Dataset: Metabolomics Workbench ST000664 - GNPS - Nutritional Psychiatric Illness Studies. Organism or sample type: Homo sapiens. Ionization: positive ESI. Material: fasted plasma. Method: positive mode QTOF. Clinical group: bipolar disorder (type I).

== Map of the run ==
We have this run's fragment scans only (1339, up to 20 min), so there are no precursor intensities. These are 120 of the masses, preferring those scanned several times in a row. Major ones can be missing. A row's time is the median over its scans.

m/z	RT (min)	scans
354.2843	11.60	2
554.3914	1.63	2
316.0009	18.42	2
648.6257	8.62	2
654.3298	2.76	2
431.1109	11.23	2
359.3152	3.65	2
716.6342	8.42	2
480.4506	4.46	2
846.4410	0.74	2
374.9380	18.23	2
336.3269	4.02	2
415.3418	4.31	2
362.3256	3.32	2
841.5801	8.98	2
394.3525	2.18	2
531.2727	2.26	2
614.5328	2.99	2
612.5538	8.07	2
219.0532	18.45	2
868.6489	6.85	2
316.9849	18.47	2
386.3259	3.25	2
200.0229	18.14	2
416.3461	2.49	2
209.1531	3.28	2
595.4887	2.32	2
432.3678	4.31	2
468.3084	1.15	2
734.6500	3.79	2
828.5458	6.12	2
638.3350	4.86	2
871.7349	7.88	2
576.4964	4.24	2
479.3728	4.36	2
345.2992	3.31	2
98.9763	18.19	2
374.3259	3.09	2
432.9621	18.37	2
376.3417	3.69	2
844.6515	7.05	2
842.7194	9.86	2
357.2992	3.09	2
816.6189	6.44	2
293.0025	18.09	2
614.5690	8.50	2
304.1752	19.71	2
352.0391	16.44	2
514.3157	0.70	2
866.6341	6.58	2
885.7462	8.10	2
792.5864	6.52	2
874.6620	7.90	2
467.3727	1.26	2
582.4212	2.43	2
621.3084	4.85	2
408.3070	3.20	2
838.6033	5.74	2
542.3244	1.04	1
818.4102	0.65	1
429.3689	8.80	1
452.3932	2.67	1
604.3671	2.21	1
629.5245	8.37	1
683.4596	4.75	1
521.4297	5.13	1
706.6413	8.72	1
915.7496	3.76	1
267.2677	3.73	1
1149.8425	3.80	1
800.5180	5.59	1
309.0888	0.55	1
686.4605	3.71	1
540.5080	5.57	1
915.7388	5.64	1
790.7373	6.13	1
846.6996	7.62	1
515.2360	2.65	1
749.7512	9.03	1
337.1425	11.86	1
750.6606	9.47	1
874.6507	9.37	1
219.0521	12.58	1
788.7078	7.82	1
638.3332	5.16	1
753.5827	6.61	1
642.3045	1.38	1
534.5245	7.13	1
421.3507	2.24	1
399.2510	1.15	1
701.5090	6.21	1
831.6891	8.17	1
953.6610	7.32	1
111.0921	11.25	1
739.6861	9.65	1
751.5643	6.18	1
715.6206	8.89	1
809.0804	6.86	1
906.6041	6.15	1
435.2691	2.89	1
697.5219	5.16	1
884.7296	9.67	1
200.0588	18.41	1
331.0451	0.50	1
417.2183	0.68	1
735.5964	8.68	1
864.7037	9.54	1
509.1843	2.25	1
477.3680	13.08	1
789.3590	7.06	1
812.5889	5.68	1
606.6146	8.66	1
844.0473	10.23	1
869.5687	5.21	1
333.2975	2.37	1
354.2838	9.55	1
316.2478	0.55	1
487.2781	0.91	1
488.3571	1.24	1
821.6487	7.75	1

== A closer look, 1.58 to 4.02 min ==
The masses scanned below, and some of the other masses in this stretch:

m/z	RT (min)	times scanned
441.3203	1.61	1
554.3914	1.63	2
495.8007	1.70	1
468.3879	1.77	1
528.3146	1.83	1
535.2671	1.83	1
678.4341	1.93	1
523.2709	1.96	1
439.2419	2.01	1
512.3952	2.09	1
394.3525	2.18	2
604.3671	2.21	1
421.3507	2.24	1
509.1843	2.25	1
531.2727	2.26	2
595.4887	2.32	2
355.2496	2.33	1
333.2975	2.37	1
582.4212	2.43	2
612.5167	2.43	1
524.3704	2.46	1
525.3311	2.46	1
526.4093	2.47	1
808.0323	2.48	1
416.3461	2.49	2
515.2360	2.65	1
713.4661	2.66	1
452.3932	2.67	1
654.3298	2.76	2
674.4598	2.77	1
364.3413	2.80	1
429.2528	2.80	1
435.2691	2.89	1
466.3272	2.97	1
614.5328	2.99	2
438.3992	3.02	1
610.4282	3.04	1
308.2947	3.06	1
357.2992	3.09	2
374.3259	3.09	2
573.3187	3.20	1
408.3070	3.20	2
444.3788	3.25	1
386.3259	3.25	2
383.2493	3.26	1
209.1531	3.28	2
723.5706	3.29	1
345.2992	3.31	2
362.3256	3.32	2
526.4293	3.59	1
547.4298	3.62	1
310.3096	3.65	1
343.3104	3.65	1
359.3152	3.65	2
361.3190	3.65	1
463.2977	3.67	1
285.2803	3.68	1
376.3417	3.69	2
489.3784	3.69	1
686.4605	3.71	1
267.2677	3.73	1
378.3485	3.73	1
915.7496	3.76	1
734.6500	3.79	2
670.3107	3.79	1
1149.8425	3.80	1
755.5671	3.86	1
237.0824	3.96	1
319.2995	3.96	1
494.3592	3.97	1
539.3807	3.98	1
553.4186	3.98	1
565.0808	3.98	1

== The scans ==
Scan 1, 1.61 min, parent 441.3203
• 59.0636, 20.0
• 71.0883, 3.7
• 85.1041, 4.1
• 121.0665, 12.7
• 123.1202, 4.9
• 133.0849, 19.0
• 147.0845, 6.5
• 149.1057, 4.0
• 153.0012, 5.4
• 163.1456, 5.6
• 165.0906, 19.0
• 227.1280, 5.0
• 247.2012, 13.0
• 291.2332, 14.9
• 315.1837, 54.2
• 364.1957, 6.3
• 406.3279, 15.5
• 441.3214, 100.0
Ion formula C25H45O6+; adduct and structure open. Another ion of the same compound would help confirm this. (p = 0.94).
Peak formulas, by exact mass:
- 121.0665 C8H9O+
- 165.0906 C10H13O2+
- 227.1280 C12H19O4+
- 291.2332 C19H31O2+
- 315.1837 C16H27O6+
- 441.3214 precursor

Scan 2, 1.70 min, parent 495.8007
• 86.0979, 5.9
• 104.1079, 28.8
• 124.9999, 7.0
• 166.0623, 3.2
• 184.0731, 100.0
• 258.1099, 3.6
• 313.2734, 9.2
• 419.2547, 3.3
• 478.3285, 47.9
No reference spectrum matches. Formula: undetermined. Small ions: 104.1079 C5H14NO+, 86.0979 C5H12N+. Commonly read as 104.1079 (choline), though other structures fit.

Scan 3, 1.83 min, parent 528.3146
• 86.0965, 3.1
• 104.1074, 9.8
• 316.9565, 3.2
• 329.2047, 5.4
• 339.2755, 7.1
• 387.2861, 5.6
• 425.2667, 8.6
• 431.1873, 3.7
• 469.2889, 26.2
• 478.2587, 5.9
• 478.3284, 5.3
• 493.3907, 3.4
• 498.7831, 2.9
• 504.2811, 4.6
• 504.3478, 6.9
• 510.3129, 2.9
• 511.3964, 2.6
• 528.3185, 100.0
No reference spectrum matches. Formula: undetermined. Small ions: 104.1074 C5H14NO+, 86.0965 C5H12N+. Commonly read as 104.1074 (choline), though other structures fit.

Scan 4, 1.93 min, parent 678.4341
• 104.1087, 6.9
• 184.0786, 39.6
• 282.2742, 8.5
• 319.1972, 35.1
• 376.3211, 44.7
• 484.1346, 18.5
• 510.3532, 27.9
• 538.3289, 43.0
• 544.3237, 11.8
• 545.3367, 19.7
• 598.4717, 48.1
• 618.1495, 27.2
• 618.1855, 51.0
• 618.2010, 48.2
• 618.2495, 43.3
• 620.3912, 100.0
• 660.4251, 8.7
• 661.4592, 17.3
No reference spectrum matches. Formula: undetermined. Precursor loses HPO3 to 598.4717. Small ions: 104.1087 C5H14NO+.

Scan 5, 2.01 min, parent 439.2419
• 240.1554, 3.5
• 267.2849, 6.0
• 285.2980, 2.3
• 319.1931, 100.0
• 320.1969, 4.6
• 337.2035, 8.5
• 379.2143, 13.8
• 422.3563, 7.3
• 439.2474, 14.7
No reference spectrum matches. Candidate ion formulas, none certain: C22H35N2O7+, score 0.14.

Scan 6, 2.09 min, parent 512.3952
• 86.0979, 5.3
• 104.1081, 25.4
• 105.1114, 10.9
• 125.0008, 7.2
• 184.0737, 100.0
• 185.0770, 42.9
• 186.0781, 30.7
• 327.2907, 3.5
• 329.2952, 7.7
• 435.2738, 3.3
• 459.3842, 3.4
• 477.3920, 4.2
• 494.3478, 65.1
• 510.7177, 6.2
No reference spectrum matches. Formula: undetermined. Small ions: 104.1081 C5H14NO+, 86.0979 C5H12N+. Commonly read as 104.1081 (choline), though other structures fit.

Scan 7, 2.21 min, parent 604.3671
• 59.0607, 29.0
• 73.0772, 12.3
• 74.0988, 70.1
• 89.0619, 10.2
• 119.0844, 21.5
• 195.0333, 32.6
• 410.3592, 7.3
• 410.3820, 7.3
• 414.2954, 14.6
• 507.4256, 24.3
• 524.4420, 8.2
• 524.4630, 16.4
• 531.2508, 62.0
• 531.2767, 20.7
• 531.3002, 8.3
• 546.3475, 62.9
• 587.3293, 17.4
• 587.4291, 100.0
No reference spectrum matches. Formula: undetermined. Small ions: 73.0772 C3H9N2+, 59.0607 C2H7N2+.

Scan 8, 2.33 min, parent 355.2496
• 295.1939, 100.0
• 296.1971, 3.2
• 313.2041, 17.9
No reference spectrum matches. Candidate ion formulas, none certain: C19H36N2O2P+, score 0.24; C20H35O5+, score 0.18. Precursor loses C3H6 to 313.2041.

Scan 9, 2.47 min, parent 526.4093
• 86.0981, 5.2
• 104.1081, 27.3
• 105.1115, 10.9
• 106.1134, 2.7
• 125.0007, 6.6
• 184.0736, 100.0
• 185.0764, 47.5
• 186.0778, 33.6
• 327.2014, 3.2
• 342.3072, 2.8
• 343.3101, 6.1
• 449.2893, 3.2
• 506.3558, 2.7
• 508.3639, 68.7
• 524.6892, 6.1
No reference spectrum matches. Formula: undetermined. Small ions: 104.1081 C5H14NO+, 86.0981 C5H12N+. Commonly read as 104.1081 (choline), though other structures fit.

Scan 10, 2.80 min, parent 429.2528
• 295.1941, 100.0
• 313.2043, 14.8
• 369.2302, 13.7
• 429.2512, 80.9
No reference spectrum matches. Candidate ion formulas, none certain: C28H33N2O2+, score 0.31.

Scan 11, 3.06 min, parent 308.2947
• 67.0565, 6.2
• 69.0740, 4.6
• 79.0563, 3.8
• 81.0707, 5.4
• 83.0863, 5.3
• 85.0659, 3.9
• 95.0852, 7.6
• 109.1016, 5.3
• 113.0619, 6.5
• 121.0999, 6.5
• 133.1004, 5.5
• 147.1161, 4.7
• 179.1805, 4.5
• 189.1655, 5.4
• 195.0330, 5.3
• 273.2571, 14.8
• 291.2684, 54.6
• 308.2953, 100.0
Ion formula C20H38NO+; adduct and structure open. (p = 0.99).
Peak formulas, by exact mass:
- 81.0707 C6H9+
- 83.0863 C6H11+
- 85.0659 C5H9O+
- 95.0852 C7H11+
- 109.1016 C8H13+
- 121.0999 C9H13+
- 133.1004 C10H13+
- 147.1161 C11H15+
- 179.1805 C13H23+
- 273.2571 C20H33+ (H2O + NH3 lost)
- 291.2684 C20H35O+ (NH3 lost)
- 308.2953 precursor

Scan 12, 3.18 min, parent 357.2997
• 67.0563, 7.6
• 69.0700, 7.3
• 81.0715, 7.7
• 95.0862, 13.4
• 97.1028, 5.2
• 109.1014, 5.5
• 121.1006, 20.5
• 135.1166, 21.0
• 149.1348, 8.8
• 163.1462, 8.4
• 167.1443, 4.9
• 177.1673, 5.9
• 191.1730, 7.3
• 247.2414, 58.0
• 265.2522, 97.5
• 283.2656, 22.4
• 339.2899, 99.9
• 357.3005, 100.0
Ion formula C21H41O4+; adduct and structure open. (p = 1.00).
Peak formulas, by exact mass:
- 69.0700 C5H9+
- 81.0715 C6H9+
- 95.0862 C7H11+
- 97.1028 C7H13+
- 109.1014 C8H13+
- 121.1006 C9H13+
- 135.1166 C10H15+
- 167.1443 C11H19O+
- 247.2414 C18H31+
- 265.2522 C18H33O+ (C3H8O3 lost)
- 283.2656 C18H35O2+ (C3H6O2 lost)
- 339.2899 C21H39O3+ (H2O lost)
- 357.3005 precursor

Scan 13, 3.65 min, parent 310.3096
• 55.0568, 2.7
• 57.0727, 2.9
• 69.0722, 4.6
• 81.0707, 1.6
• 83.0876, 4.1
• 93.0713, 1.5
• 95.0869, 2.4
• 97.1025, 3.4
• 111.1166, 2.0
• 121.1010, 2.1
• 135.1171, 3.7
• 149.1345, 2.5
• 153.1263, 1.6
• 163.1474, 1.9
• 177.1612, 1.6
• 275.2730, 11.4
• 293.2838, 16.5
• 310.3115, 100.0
Ion formula C20H40NO+; adduct and structure open. (p = 0.99).
Peak formulas, by exact mass:
- 81.0707 C6H9+
- 93.0713 C7H9+
- 95.0869 C7H11+
- 97.1025 C7H13+
- 111.1166 C8H15+
- 121.1010 C9H13+
- 135.1171 C10H15+
- 153.1263 C10H17O+
- 163.1474 C12H19+
- 275.2730 C20H35+ (H2O + NH3 lost)
- 293.2838 C20H37O+ (NH3 lost)
- 310.3115 precursor

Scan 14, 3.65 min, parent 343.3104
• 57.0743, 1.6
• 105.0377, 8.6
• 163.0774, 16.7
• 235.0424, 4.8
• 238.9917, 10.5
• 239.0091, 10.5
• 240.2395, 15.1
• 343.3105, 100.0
Tentative composition C23H39N2+. Another ion of the same compound would help confirm this.

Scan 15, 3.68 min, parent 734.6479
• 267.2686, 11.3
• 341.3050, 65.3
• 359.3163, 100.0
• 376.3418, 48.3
Tentatively the lipid MG 18:0 (C21H42O4, [2M+NH4]+). Another ion of the same compound would help confirm this. (p = 0.69).
Peak formulas, by exact mass:
- 267.2686 C18H35O+
- 341.3050 C21H41O3+
- 359.3163 C21H43O4+
- 376.3418 C21H46NO4+

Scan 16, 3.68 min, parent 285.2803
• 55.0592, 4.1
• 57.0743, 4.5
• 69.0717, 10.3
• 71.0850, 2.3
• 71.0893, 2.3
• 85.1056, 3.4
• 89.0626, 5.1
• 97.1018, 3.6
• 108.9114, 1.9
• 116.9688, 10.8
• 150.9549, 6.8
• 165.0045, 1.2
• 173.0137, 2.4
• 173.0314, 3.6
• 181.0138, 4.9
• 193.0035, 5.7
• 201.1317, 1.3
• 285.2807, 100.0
Tentative composition C18H37O2+. This scan alone may not settle the call.

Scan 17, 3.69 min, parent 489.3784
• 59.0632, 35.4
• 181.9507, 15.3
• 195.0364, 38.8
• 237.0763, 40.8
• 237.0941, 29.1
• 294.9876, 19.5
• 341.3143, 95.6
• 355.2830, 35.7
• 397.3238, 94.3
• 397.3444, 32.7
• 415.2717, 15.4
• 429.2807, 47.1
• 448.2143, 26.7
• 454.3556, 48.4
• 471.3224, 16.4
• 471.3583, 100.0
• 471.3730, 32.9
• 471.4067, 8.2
Tentative composition C27H53O7+. Another ion of the same compound would help confirm this.

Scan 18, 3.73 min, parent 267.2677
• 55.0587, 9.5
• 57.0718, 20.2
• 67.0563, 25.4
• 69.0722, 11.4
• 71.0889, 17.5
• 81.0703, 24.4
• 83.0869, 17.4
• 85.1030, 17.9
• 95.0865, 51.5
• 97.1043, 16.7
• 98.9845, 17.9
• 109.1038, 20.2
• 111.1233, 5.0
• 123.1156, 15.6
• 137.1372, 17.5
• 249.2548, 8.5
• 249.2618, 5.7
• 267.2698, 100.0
Ion formula C18H35O+; adduct and structure open. This scan alone may not settle the call.

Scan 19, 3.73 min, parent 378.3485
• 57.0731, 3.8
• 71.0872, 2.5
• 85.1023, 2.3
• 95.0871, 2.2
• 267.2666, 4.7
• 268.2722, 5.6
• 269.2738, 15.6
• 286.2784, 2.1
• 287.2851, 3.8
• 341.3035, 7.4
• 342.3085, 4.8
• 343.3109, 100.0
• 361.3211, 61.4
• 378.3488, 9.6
Tentative composition C21H46NO4+. What was isolated is the M+2 isotope of that ion. (p = 0.52)

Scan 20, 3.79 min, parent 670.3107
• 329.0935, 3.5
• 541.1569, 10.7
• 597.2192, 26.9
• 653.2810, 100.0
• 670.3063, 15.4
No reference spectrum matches. Candidate ion formulas, none certain: C38H44N3O8+, score 0.16; C32H48NO14+, score 0.09.

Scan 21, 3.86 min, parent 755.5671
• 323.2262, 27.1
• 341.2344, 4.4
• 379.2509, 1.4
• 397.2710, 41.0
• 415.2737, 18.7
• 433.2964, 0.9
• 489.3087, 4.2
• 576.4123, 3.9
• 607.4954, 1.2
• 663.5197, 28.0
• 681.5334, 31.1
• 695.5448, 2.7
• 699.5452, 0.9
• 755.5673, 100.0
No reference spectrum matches. Candidate ion formulas, none certain: C42H80N2O7P+, score 0.10.

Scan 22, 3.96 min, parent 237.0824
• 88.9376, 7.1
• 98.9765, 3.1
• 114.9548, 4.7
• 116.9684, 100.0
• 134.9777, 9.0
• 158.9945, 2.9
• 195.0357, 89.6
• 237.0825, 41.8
Reads as inorganic or metal-containing ion. (p = 0.93)

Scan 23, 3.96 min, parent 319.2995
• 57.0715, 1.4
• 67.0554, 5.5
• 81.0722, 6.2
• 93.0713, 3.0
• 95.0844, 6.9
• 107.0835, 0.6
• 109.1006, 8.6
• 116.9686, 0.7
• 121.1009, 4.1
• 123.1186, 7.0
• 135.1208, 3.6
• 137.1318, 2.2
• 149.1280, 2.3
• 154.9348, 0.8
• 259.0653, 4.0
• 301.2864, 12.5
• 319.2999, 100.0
Tentative composition C22H39O+. This scan alone may not settle the call. (p = 0.87).
Peak formulas, by exact mass:
- 57.0715 C4H9+
- 67.0554 C5H7+
- 93.0713 C7H9+
- 95.0844 C7H11+
- 109.1006 C8H13+
- 121.1009 C9H13+
- 123.1186 C9H15+
- 137.1318 C10H17+
- 319.2999 precursor

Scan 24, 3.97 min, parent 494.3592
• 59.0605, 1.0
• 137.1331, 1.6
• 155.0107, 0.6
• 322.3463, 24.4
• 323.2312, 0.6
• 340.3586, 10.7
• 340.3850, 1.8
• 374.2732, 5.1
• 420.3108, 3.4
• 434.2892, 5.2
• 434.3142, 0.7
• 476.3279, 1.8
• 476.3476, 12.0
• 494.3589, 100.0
Likely the lipid LPE O-20:1 (C25H52NO6P, [M+H]+). (p = 0.87).
Peak formulas, by exact mass:
- 137.1331 C10H17+
- 322.3463 C22H44N+
- 340.3586 C22H46NO+
- 476.3476 C25H51NO5P+ (H2O lost)
- 494.3589 precursor

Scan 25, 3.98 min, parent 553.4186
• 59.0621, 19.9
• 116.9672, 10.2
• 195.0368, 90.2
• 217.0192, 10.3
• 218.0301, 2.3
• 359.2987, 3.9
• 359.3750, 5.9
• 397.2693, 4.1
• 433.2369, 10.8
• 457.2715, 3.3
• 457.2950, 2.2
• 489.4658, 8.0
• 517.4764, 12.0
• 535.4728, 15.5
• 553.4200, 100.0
Ion formula C31H57N2O6+; adduct and structure open. Another ion of the same compound would help confirm this. Some main peaks are unassigned, so the spectrum may be mixed.

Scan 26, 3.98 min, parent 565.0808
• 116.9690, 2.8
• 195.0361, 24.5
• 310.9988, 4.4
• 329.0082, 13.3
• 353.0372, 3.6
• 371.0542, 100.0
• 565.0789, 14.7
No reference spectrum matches. Candidate ion formulas, none certain: C16H27N2O16P2+, score 0.17.

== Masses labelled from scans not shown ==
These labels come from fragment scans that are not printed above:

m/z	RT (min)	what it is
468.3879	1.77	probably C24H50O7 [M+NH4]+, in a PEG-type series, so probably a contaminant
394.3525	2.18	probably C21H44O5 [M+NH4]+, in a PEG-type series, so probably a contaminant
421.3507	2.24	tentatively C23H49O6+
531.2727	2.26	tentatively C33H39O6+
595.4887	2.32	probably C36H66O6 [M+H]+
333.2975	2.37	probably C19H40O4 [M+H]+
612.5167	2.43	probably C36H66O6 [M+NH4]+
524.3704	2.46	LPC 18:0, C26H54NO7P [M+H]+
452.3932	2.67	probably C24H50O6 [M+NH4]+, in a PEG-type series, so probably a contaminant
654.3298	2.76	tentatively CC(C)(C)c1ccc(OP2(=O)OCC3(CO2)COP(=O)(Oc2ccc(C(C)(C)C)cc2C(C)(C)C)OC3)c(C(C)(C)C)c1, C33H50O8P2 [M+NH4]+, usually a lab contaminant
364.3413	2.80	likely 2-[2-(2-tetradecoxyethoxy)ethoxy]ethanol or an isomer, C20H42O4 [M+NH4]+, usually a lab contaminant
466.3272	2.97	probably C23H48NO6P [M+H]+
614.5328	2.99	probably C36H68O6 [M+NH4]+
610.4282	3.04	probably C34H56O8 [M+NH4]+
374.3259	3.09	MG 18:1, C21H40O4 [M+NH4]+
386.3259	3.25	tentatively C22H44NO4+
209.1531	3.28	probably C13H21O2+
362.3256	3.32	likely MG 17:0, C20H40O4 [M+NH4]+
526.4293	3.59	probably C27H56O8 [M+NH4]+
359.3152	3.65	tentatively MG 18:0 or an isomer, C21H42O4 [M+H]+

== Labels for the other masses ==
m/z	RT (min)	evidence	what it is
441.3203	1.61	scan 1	probably C25H45O6+
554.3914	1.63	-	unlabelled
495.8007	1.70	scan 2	unlabelled
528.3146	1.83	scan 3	unlabelled
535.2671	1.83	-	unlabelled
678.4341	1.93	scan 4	unlabelled
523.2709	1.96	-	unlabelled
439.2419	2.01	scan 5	unlabelled
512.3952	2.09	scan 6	unlabelled
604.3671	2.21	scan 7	unlabelled
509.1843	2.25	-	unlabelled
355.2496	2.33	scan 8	unlabelled
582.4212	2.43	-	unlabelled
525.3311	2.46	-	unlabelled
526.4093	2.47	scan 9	unlabelled
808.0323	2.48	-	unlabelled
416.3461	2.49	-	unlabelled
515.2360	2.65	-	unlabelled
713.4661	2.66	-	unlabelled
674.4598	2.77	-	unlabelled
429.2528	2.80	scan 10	unlabelled
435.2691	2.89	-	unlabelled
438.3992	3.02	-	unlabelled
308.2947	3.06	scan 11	C20H38NO+
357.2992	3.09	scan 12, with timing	probably [M+H]+ of the molecule that gives 374.3259 (MG 18:1)
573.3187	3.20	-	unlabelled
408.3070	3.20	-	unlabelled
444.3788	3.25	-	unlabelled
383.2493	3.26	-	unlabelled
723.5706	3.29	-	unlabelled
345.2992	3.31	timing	probably [M+H]+ of the molecule that gives 362.3256 (likely MG 17:0)
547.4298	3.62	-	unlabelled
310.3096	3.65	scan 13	C20H40NO+
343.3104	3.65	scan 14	tentatively C23H39N2+
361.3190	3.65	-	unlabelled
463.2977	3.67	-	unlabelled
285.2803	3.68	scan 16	tentatively C18H37O2+
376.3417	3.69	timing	probably [M+NH4]+ of the molecule that gives 359.3152 (tentatively MG 18:0 or an isomer)
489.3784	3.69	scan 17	tentatively C27H53O7+
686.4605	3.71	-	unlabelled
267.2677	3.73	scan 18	probably C18H35O+
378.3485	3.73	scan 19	perhaps an isotope peak of C21H46NO4+
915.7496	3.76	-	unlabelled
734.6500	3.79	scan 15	tentatively MG 18:0, C21H42O4 [2M+NH4]+
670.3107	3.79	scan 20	unlabelled
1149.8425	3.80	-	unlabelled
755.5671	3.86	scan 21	unlabelled
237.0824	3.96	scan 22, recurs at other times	probably an inorganic or metal-containing ion (perhaps background, or a peak's tail)
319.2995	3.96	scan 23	tentatively C22H39O+
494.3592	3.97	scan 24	likely LPE O-20:1, C25H52NO6P [M+H]+
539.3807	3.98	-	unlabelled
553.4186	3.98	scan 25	probably C31H57N2O6+ (the spectrum may be mixed)
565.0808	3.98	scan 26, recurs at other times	unlabelled (perhaps background, or a peak's tail)

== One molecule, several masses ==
- At 3.09 min, 2 masses probably come from one molecule, MG 18:1 (C21H40O4): 374.3259 [M+NH4]+ and 357.2992 [M+H]+.
- At 3.32 min, 2 masses probably come from one molecule, likely MG 17:0 (C20H40O4): 362.3256 [M+NH4]+ and 345.2992 [M+H]+.
- At 3.65 min, 2 masses probably come from one molecule, tentatively MG 18:0 or an isomer (C21H42O4): 359.3152 [M+H]+ and 376.3417 [M+NH4]+.